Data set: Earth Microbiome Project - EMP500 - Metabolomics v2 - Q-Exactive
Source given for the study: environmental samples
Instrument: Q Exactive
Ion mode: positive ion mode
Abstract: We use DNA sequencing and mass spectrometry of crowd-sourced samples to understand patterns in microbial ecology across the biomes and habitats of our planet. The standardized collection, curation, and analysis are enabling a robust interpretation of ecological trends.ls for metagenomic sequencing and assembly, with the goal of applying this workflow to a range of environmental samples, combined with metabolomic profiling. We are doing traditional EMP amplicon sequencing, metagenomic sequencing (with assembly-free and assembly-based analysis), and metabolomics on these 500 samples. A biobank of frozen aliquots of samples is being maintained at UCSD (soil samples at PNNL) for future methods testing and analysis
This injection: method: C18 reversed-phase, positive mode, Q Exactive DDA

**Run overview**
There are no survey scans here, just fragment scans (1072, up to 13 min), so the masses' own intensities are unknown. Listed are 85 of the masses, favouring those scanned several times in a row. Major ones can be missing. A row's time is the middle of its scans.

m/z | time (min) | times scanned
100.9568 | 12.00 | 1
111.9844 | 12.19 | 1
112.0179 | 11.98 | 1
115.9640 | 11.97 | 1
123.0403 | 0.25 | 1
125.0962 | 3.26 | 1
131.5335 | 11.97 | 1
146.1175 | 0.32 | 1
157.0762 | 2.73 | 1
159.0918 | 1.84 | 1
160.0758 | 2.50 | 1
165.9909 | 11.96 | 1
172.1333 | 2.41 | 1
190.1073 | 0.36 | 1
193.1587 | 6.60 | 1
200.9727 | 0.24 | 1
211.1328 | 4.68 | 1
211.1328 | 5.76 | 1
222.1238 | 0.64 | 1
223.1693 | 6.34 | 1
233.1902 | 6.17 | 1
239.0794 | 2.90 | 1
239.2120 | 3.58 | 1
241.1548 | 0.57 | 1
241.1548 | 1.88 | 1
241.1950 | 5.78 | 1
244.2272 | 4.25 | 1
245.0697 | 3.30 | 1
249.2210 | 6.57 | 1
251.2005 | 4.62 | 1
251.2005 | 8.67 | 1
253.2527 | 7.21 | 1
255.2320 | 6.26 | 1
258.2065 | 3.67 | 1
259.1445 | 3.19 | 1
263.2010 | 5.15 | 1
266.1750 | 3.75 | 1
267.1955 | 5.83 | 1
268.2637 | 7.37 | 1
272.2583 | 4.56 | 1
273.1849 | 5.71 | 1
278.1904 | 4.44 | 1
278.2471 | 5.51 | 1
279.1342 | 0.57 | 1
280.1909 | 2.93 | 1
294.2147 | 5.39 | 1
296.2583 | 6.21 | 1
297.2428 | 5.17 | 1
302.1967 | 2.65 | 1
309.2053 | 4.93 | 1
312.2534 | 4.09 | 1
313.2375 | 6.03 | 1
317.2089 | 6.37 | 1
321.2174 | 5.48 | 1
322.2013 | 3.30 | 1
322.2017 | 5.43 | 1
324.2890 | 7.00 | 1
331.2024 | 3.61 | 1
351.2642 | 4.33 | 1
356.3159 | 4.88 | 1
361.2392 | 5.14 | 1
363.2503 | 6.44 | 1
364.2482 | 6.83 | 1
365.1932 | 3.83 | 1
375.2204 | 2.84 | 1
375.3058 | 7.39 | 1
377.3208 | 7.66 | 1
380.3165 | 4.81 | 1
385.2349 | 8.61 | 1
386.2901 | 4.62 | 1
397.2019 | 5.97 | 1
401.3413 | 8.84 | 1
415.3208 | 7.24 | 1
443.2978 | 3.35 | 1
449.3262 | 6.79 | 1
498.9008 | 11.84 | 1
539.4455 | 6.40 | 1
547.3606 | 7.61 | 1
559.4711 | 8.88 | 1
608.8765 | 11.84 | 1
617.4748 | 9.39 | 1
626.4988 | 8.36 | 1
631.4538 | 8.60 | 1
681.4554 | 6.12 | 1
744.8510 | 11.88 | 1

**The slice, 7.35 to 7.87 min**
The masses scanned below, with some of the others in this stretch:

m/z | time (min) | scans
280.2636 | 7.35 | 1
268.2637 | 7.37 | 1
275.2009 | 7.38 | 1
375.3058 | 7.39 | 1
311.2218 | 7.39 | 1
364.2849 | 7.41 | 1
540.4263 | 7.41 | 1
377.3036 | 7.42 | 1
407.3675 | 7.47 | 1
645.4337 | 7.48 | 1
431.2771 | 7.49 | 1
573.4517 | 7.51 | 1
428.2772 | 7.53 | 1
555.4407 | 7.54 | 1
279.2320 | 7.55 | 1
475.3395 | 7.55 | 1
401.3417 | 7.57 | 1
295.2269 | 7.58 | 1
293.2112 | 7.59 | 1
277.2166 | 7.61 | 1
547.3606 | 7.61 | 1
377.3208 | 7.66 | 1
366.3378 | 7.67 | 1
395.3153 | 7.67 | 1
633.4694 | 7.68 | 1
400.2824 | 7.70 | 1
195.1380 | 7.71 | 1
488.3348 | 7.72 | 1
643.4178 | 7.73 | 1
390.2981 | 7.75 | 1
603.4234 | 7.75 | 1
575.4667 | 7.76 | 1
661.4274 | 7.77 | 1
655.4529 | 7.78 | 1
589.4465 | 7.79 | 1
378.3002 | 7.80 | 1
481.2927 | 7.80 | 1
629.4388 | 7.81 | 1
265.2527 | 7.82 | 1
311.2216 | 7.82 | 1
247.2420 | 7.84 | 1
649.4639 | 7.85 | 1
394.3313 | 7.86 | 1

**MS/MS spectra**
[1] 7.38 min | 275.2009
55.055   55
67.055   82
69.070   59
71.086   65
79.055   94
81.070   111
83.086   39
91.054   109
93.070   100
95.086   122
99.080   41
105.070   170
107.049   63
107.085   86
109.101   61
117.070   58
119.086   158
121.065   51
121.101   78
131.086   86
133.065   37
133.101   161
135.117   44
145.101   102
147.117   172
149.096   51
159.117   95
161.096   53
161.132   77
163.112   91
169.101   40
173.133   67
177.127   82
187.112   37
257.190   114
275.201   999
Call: Composition C18H27O2+; not identified further. Estimated probability 1.00. Likely class: Fatty Acyls.
Peak formulas, by exact mass:
  55.055: C4H7+
  67.055: C5H7+
  69.070: C5H9+
  71.086: C5H11+
  79.055: C6H7+
  81.070: C6H9+
  83.086: C6H11+
  91.054: C7H7+
  93.070: C7H9+
  95.086: C7H11+
  99.080: C6H11O+
  105.070: C8H9+
  107.049: C7H7O+
  107.085: C8H11+
  109.101: C8H13+
  117.070: C9H9+
  119.086: C9H11+
  121.065: C8H9O+
  131.086: C10H11+
  133.065: C9H9O+
  133.101: C10H13+
  135.117: C10H15+
  145.101: C11H13+
  147.117: C11H15+
  149.096: C10H13O+
  159.117: C12H15+
  161.096: C11H13O+
  161.132: C12H17+
  163.112: C11H15O+
  173.133: C13H17+
  177.127: C12H17O+
  187.112: C13H15O+
  257.190: C18H25O+
  275.201: C18H27O2+ precursor

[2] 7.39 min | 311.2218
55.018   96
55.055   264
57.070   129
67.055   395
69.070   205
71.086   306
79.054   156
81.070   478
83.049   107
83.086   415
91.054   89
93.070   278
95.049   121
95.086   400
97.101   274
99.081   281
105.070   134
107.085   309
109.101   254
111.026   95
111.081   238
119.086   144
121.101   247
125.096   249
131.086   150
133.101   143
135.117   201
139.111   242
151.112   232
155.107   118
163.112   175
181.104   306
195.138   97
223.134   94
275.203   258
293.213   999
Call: Composition C18H31O4+; not identified further. Estimated probability 1.00.
Peak formulas, by exact mass:
  55.018: C3H3O+
  55.055: C4H7+
  57.070: C4H9+
  67.055: C5H7+
  69.070: C5H9+
  71.086: C5H11+
  79.054: C6H7+
  81.070: C6H9+
  83.049: C5H7O+
  83.086: C6H11+
  91.054: C7H7+
  93.070: C7H9+
  95.049: C6H7O+
  95.086: C7H11+
  97.101: C7H13+
  99.081: C6H11O+
  105.070: C8H9+
  107.085: C8H11+
  109.101: C8H13+
  111.081: C7H11O+
  119.086: C9H11+
  125.096: C8H13O+
  131.086: C10H11+
  133.101: C10H13+
  135.117: C10H15+
  139.111: C9H15O+
  151.112: C10H15O+
  155.107: C9H15O2+
  163.112: C11H15O+
  195.138: C12H19O2+
  223.134: C13H19O3+

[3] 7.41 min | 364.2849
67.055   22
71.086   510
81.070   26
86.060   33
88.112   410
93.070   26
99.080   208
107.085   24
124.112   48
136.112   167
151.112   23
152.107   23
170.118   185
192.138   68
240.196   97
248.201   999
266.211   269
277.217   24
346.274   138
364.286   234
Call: Composition C22H38NO3+; not identified further. Estimated probability 0.97.
Peak formulas, by exact mass:
  71.086: C5H11+
  88.112: C5H14N+
  99.080: C6H11O+
  124.112: C8H14N+
  136.112: C9H14N+
  170.118: C9H16NO2+
  192.138: C12H18NO+
  240.196: C14H26NO2+
  248.201: C16H26NO+
  266.211: C16H28NO2+
  346.274: C22H36NO2+
  364.286: C22H38NO3+ precursor

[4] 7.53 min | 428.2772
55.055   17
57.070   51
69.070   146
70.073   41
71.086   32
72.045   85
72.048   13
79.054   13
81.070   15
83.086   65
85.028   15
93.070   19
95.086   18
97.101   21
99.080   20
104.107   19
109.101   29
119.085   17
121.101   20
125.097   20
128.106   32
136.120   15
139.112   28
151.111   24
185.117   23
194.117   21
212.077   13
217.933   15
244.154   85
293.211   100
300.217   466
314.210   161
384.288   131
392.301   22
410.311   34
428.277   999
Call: Composition C24H39NNaO4+; not identified further. This ion alone may not settle the call. Estimated probability 0.95.
Peak formulas, by exact mass:
  57.070: C4H9+
  69.070: C5H9+
  71.086: C5H11+
  72.045: C3H6NO+
  83.086: C6H11+
  93.070: C7H9+
  97.101: C7H13+
  99.080: C6H11O+
  109.101: C8H13+
  125.097: C8H13O+
  139.112: C9H15O+
  151.111: C10H15O+
  185.117: C10H17O3+
  194.117: C11H16NO2+
  244.154: C12H22NO4+
  293.211: C18H29O3+
  300.217: C16H30NO4+
  314.210: C18H29NNaO2+
  384.288: C23H39NNaO2+
  428.277: C24H39NNaO4+ precursor

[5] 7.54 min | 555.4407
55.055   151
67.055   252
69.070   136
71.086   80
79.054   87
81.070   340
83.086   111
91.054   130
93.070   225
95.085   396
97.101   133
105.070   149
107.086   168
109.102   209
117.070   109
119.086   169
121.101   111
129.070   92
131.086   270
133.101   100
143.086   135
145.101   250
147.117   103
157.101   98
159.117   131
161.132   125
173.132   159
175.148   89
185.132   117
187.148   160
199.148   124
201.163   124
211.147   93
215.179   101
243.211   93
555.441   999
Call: Composition C36H59O4+; not identified further. Estimated probability 0.97.
Peak formulas, by exact mass:
  55.055: C4H7+
  67.055: C5H7+
  69.070: C5H9+
  71.086: C5H11+
  79.054: C6H7+
  81.070: C6H9+
  83.086: C6H11+
  91.054: C7H7+
  93.070: C7H9+
  95.085: C7H11+
  97.101: C7H13+
  105.070: C8H9+
  107.086: C8H11+
  109.102: C8H13+
  117.070: C9H9+
  119.086: C9H11+
  129.070: C10H9+
  131.086: C10H11+
  133.101: C10H13+
  143.086: C11H11+
  145.101: C11H13+
  147.117: C11H15+
  157.101: C12H13+
  159.117: C12H15+
  161.132: C12H17+
  173.132: C13H17+
  175.148: C13H19+
  185.132: C14H17+
  187.148: C14H19+
  199.148: C15H19+
  201.163: C15H21+
  211.147: C16H19+
  215.179: C16H23+
  243.211: C18H27+
  555.441: C36H59O4+ precursor

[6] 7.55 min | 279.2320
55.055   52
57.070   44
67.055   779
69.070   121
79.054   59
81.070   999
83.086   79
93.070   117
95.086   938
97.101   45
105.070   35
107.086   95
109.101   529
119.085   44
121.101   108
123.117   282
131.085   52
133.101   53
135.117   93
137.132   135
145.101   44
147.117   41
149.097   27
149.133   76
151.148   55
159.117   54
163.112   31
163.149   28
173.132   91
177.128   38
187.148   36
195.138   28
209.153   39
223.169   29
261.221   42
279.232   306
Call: Composition C18H31O2+; not identified further. Estimated probability 1.00. Likely class: Fatty Acyls.
Peak formulas, by exact mass:
  55.055: C4H7+
  57.070: C4H9+
  67.055: C5H7+
  69.070: C5H9+
  79.054: C6H7+
  81.070: C6H9+
  83.086: C6H11+
  93.070: C7H9+
  95.086: C7H11+
  97.101: C7H13+
  107.086: C8H11+
  109.101: C8H13+
  119.085: C9H11+
  123.117: C9H15+
  131.085: C10H11+
  133.101: C10H13+
  135.117: C10H15+
  137.132: C10H17+
  145.101: C11H13+
  147.117: C11H15+
  149.133: C11H17+
  151.148: C11H19+
  261.221: C18H29O+
  279.232: C18H31O2+ precursor

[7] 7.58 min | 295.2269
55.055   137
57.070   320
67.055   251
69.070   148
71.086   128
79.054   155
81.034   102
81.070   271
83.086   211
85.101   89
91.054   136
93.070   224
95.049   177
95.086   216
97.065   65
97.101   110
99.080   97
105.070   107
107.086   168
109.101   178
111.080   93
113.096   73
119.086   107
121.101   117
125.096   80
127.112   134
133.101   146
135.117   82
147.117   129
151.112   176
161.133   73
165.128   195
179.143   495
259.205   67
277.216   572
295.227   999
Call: Composition C18H31O3+; not identified further. Estimated probability 1.00.
Peak formulas, by exact mass:
  55.055: C4H7+
  57.070: C4H9+
  67.055: C5H7+
  69.070: C5H9+
  71.086: C5H11+
  79.054: C6H7+
  81.034: C5H5O+
  81.070: C6H9+
  83.086: C6H11+
  85.101: C6H13+
  91.054: C7H7+
  93.070: C7H9+
  95.049: C6H7O+
  95.086: C7H11+
  97.065: C6H9O+
  97.101: C7H13+
  99.080: C6H11O+
  105.070: C8H9+
  107.086: C8H11+
  109.101: C8H13+
  111.080: C7H11O+
  113.096: C7H13O+
  119.086: C9H11+
  125.096: C8H13O+
  127.112: C8H15O+
  133.101: C10H13+
  135.117: C10H15+
  147.117: C11H15+
  151.112: C10H15O+
  161.133: C12H17+
  165.128: C11H17O+
  179.143: C12H19O+
  259.205: C18H27O+
  277.216: C18H29O2+
  295.227: C18H31O3+ precursor

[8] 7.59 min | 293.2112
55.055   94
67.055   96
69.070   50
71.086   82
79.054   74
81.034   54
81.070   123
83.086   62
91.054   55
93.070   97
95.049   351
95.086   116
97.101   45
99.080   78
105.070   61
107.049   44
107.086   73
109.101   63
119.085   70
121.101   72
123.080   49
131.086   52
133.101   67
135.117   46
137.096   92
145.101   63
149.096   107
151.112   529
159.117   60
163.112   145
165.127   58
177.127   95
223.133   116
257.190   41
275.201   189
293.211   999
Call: Composition C18H29O3+; not identified further. Estimated probability 1.00.
Peak formulas, by exact mass:
  55.055: C4H7+
  67.055: C5H7+
  69.070: C5H9+
  71.086: C5H11+
  79.054: C6H7+
  81.034: C5H5O+
  81.070: C6H9+
  83.086: C6H11+
  91.054: C7H7+
  93.070: C7H9+
  95.049: C6H7O+
  95.086: C7H11+
  97.101: C7H13+
  99.080: C6H11O+
  105.070: C8H9+
  107.049: C7H7O+
  107.086: C8H11+
  109.101: C8H13+
  119.085: C9H11+
  123.080: C8H11O+
  131.086: C10H11+
  133.101: C10H13+
  135.117: C10H15+
  137.096: C9H13O+
  145.101: C11H13+
  149.096: C10H13O+
  151.112: C10H15O+
  159.117: C12H15+
  163.112: C11H15O+
  165.127: C11H17O+
  177.127: C12H17O+
  223.133: C13H19O3+
  257.190: C18H25O+
  275.201: C18H27O2+
  293.211: C18H29O3+ precursor

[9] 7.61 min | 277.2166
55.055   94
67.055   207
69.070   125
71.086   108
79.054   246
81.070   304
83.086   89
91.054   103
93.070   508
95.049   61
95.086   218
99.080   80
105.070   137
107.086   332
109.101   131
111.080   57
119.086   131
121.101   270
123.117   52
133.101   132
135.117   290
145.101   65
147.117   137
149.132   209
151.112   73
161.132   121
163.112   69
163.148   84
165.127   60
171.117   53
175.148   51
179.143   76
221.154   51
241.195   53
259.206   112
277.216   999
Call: Composition C18H29O2+; not identified further. Estimated probability 1.00.
Peak formulas, by exact mass:
  55.055: C4H7+
  67.055: C5H7+
  69.070: C5H9+
  71.086: C5H11+
  79.054: C6H7+
  81.070: C6H9+
  83.086: C6H11+
  91.054: C7H7+
  93.070: C7H9+
  95.049: C6H7O+
  95.086: C7H11+
  99.080: C6H11O+
  105.070: C8H9+
  107.086: C8H11+
  109.101: C8H13+
  111.080: C7H11O+
  119.086: C9H11+
  123.117: C9H15+
  133.101: C10H13+
  135.117: C10H15+
  145.101: C11H13+
  147.117: C11H15+
  149.132: C11H17+
  151.112: C10H15O+
  161.132: C12H17+
  163.112: C11H15O+
  163.148: C12H19+
  165.127: C11H17O+
  175.148: C13H19+
  179.143: C12H19O+
  221.154: C14H21O2+
  241.195: C18H25+
  259.206: C18H27O+
  277.216: C18H29O2+ precursor

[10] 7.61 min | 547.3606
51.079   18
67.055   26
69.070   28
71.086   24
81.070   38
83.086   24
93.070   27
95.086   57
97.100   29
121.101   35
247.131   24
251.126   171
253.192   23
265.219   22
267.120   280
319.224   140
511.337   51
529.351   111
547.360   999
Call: C30H52NaO7+; most likely C30H52O7 as [M+Na]+. No structure assigned. Estimated probability 0.97.
Peak formulas, by exact mass:
  67.055: C5H7+
  69.070: C5H9+
  71.086: C5H11+
  81.070: C6H9+
  83.086: C6H11+
  93.070: C7H9+
  95.086: C7H11+
  97.100: C7H13+
  247.131: C13H20NaO3+
  251.126: C12H20NaO4+
  267.120: C12H20NaO5+
  319.224: C18H32NaO3+
  529.351: C30H50NaO6+
  547.360: C30H52NaO7+ precursor

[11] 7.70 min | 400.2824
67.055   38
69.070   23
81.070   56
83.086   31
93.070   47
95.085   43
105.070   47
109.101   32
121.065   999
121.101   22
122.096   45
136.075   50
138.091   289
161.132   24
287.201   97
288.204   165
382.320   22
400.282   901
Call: Composition C23H39NNaO3+; not identified further. Estimated probability 0.97. Likely class: Carboxylic acids and derivatives. This ion alone may not settle the call.
Peak formulas, by exact mass:
  81.070: C6H9+
  93.070: C7H9+
  95.085: C7H11+
  105.070: C8H9+
  121.065: C8H9O+
  122.096: C8H12N+
  136.075: C8H10NO+
  138.091: C8H12NO+
  287.201: C19H27O2+
  400.282: C23H39NNaO3+ precursor

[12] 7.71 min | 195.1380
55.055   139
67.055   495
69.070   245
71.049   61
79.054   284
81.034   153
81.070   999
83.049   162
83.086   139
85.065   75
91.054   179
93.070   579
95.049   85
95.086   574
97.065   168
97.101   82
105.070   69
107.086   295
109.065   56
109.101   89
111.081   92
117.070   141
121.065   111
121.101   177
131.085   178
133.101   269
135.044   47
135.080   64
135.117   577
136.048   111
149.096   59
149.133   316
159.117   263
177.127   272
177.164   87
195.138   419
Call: Composition C12H19O2+; not identified further. Estimated probability 1.00.
Peak formulas, by exact mass:
  55.055: C4H7+
  67.055: C5H7+
  69.070: C5H9+
  71.049: C4H7O+
  79.054: C6H7+
  81.034: C5H5O+
  81.070: C6H9+
  83.049: C5H7O+
  83.086: C6H11+
  85.065: C5H9O+
  91.054: C7H7+
  93.070: C7H9+
  95.049: C6H7O+
  95.086: C7H11+
  97.065: C6H9O+
  97.101: C7H13+
  105.070: C8H9+
  107.086: C8H11+
  109.065: C7H9O+
  109.101: C8H13+
  111.081: C7H11O+
  117.070: C9H9+
  121.065: C8H9O+
  131.085: C10H11+
  133.101: C10H13+
  135.080: C9H11O+
  135.117: C10H15+
  149.096: C10H13O+
  149.133: C11H17+
  159.117: C12H15+
  177.127: C12H17O+
  195.138: C12H19O2+ precursor

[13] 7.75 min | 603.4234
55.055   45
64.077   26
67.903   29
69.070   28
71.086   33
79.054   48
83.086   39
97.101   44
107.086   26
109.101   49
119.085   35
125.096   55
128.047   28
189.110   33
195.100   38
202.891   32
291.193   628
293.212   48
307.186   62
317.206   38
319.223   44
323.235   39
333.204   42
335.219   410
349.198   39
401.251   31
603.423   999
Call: Low-mass fragments fit 125.096 C8H13O+, 119.085 C9H11+, 109.101 C8H13+, 97.101 C7H13+, 83.086 C6H11+, 79.054 C6H7+, 71.086 C5H11+.

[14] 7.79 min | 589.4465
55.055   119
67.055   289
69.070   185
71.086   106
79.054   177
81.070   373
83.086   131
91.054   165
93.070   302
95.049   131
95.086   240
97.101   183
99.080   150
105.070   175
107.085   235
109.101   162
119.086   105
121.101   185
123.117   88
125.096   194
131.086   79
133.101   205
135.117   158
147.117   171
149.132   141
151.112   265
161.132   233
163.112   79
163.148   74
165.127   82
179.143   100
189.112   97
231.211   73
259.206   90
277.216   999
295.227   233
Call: Composition C36H61O6+; not identified further. Estimated probability 0.99.
Peak formulas, by exact mass:
  55.055: C4H7+
  67.055: C5H7+
  69.070: C5H9+
  71.086: C5H11+
  79.054: C6H7+
  81.070: C6H9+
  83.086: C6H11+
  91.054: C7H7+
  93.070: C7H9+
  95.049: C6H7O+
  95.086: C7H11+
  97.101: C7H13+
  99.080: C6H11O+
  105.070: C8H9+
  107.085: C8H11+
  109.101: C8H13+
  119.086: C9H11+
  123.117: C9H15+
  125.096: C8H13O+
  131.086: C10H11+
  133.101: C10H13+
  135.117: C10H15+
  147.117: C11H15+
  149.132: C11H17+
  151.112: C10H15O+
  161.132: C12H17+
  163.112: C11H15O+
  163.148: C12H19+
  165.127: C11H17O+
  179.143: C12H19O+
  189.112: C9H17O4+
  231.211: C17H27+
  259.206: C18H27O+
  277.216: C18H29O2+
  295.227: C18H31O3+

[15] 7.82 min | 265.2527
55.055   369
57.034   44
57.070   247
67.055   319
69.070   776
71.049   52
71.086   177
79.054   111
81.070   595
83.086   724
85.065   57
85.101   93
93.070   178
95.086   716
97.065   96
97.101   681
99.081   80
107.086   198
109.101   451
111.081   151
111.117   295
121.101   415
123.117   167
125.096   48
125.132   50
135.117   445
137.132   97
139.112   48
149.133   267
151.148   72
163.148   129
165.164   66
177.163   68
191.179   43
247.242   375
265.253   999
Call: Composition C18H33O+; not identified further. Estimated probability 1.00. Likely class: Fatty Acyls.
Peak formulas, by exact mass:
  55.055: C4H7+
  57.034: C3H5O+
  57.070: C4H9+
  67.055: C5H7+
  69.070: C5H9+
  71.049: C4H7O+
  71.086: C5H11+
  79.054: C6H7+
  81.070: C6H9+
  83.086: C6H11+
  85.065: C5H9O+
  85.101: C6H13+
  93.070: C7H9+
  95.086: C7H11+
  97.065: C6H9O+
  97.101: C7H13+
  99.081: C6H11O+
  107.086: C8H11+
  109.101: C8H13+
  111.081: C7H11O+
  111.117: C8H15+
  123.117: C9H15+
  125.096: C8H13O+
  125.132: C9H17+
  135.117: C10H15+
  137.132: C10H17+
  139.112: C9H15O+
  149.133: C11H17+
  151.148: C11H19+
  163.148: C12H19+
  165.164: C12H21+
  177.163: C13H21+
  191.179: C14H23+
  247.242: C18H31+
  265.253: C18H33O+ precursor

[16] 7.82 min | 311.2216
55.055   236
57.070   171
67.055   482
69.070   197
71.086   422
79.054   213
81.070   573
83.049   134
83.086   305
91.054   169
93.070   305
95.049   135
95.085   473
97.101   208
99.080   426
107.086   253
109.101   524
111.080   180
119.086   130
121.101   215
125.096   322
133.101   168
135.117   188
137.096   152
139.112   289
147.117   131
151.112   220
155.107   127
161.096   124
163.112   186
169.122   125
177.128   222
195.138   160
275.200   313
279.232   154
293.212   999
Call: Composition C18H31O4+; not identified further. Estimated probability 1.00.
Peak formulas, by exact mass:
  55.055: C4H7+
  57.070: C4H9+
  67.055: C5H7+
  69.070: C5H9+
  71.086: C5H11+
  79.054: C6H7+
  81.070: C6H9+
  83.049: C5H7O+
  83.086: C6H11+
  91.054: C7H7+
  93.070: C7H9+
  95.049: C6H7O+
  95.085: C7H11+
  97.101: C7H13+
  99.080: C6H11O+
  107.086: C8H11+
  109.101: C8H13+
  111.080: C7H11O+
  119.086: C9H11+
  125.096: C8H13O+
  133.101: C10H13+
  135.117: C10H15+
  137.096: C9H13O+
  139.112: C9H15O+
  147.117: C11H15+
  151.112: C10H15O+
  155.107: C9H15O2+
  161.096: C11H13O+
  163.112: C11H15O+
  169.122: C10H17O2+
  177.128: C12H17O+
  195.138: C12H19O2+
  275.200: C18H27O2+
  293.212: C18H29O3+

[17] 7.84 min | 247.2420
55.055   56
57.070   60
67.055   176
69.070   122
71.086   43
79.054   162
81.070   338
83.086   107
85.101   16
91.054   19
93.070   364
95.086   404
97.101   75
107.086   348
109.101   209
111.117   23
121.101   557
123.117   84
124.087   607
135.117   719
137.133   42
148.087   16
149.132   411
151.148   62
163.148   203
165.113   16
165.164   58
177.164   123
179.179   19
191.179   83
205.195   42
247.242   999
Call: Composition C18H31+; not identified further. Estimated probability 1.00.
Peak formulas, by exact mass:
  55.055: C4H7+
  57.070: C4H9+
  67.055: C5H7+
  69.070: C5H9+
  71.086: C5H11+
  79.054: C6H7+
  81.070: C6H9+
  83.086: C6H11+
  93.070: C7H9+
  95.086: C7H11+
  97.101: C7H13+
  107.086: C8H11+
  109.101: C8H13+
  123.117: C9H15+
  135.117: C10H15+
  137.133: C10H17+
  149.132: C11H17+
  151.148: C11H19+
  163.148: C12H19+
  165.164: C12H21+
  177.164: C13H21+
  191.179: C14H23+
  205.195: C15H25+
  247.242: C18H31+ precursor

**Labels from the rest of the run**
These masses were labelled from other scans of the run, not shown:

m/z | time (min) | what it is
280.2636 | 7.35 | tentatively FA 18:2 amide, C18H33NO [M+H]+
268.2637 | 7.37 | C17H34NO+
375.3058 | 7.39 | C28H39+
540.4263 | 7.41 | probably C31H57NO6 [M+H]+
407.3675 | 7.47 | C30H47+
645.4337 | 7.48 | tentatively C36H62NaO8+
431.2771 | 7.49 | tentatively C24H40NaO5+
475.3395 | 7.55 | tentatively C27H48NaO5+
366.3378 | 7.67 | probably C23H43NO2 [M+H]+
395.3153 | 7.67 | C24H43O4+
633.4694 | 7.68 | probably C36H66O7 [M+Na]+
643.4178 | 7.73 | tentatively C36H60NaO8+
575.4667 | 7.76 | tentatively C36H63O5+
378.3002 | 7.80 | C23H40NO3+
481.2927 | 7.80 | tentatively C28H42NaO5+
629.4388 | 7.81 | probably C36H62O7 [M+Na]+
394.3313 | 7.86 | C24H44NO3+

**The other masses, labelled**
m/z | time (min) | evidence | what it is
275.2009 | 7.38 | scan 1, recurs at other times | C18H27O2+ (perhaps background, or a peak's tail)
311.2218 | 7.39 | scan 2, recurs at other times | C18H31O4+ (perhaps background, or a peak's tail)
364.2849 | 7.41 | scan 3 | C22H38NO3+
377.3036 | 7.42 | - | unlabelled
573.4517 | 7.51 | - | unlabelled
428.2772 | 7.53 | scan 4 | probably C24H39NNaO4+
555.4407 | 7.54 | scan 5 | C36H59O4+
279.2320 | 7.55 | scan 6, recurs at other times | C18H31O2+ (perhaps background, or a peak's tail)
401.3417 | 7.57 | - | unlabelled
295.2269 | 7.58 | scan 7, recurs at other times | C18H31O3+ (perhaps background, or a peak's tail)
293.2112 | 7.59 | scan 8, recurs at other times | C18H29O3+ (perhaps background, or a peak's tail)
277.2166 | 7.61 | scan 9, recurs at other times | C18H29O2+ (perhaps background, or a peak's tail)
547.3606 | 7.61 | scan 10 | probably C30H52O7 [M+Na]+
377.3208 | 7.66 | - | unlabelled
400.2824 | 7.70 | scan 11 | probably C23H39NNaO3+
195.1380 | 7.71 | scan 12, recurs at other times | C12H19O2+ (perhaps background, or a peak's tail)
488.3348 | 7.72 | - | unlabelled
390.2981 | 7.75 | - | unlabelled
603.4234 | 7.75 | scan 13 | unlabelled
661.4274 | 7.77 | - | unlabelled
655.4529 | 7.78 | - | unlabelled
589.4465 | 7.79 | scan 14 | C36H61O6+
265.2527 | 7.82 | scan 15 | C18H33O+
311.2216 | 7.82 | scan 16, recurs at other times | C18H31O4+ (perhaps background, or a peak's tail)
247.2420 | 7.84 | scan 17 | C18H31+
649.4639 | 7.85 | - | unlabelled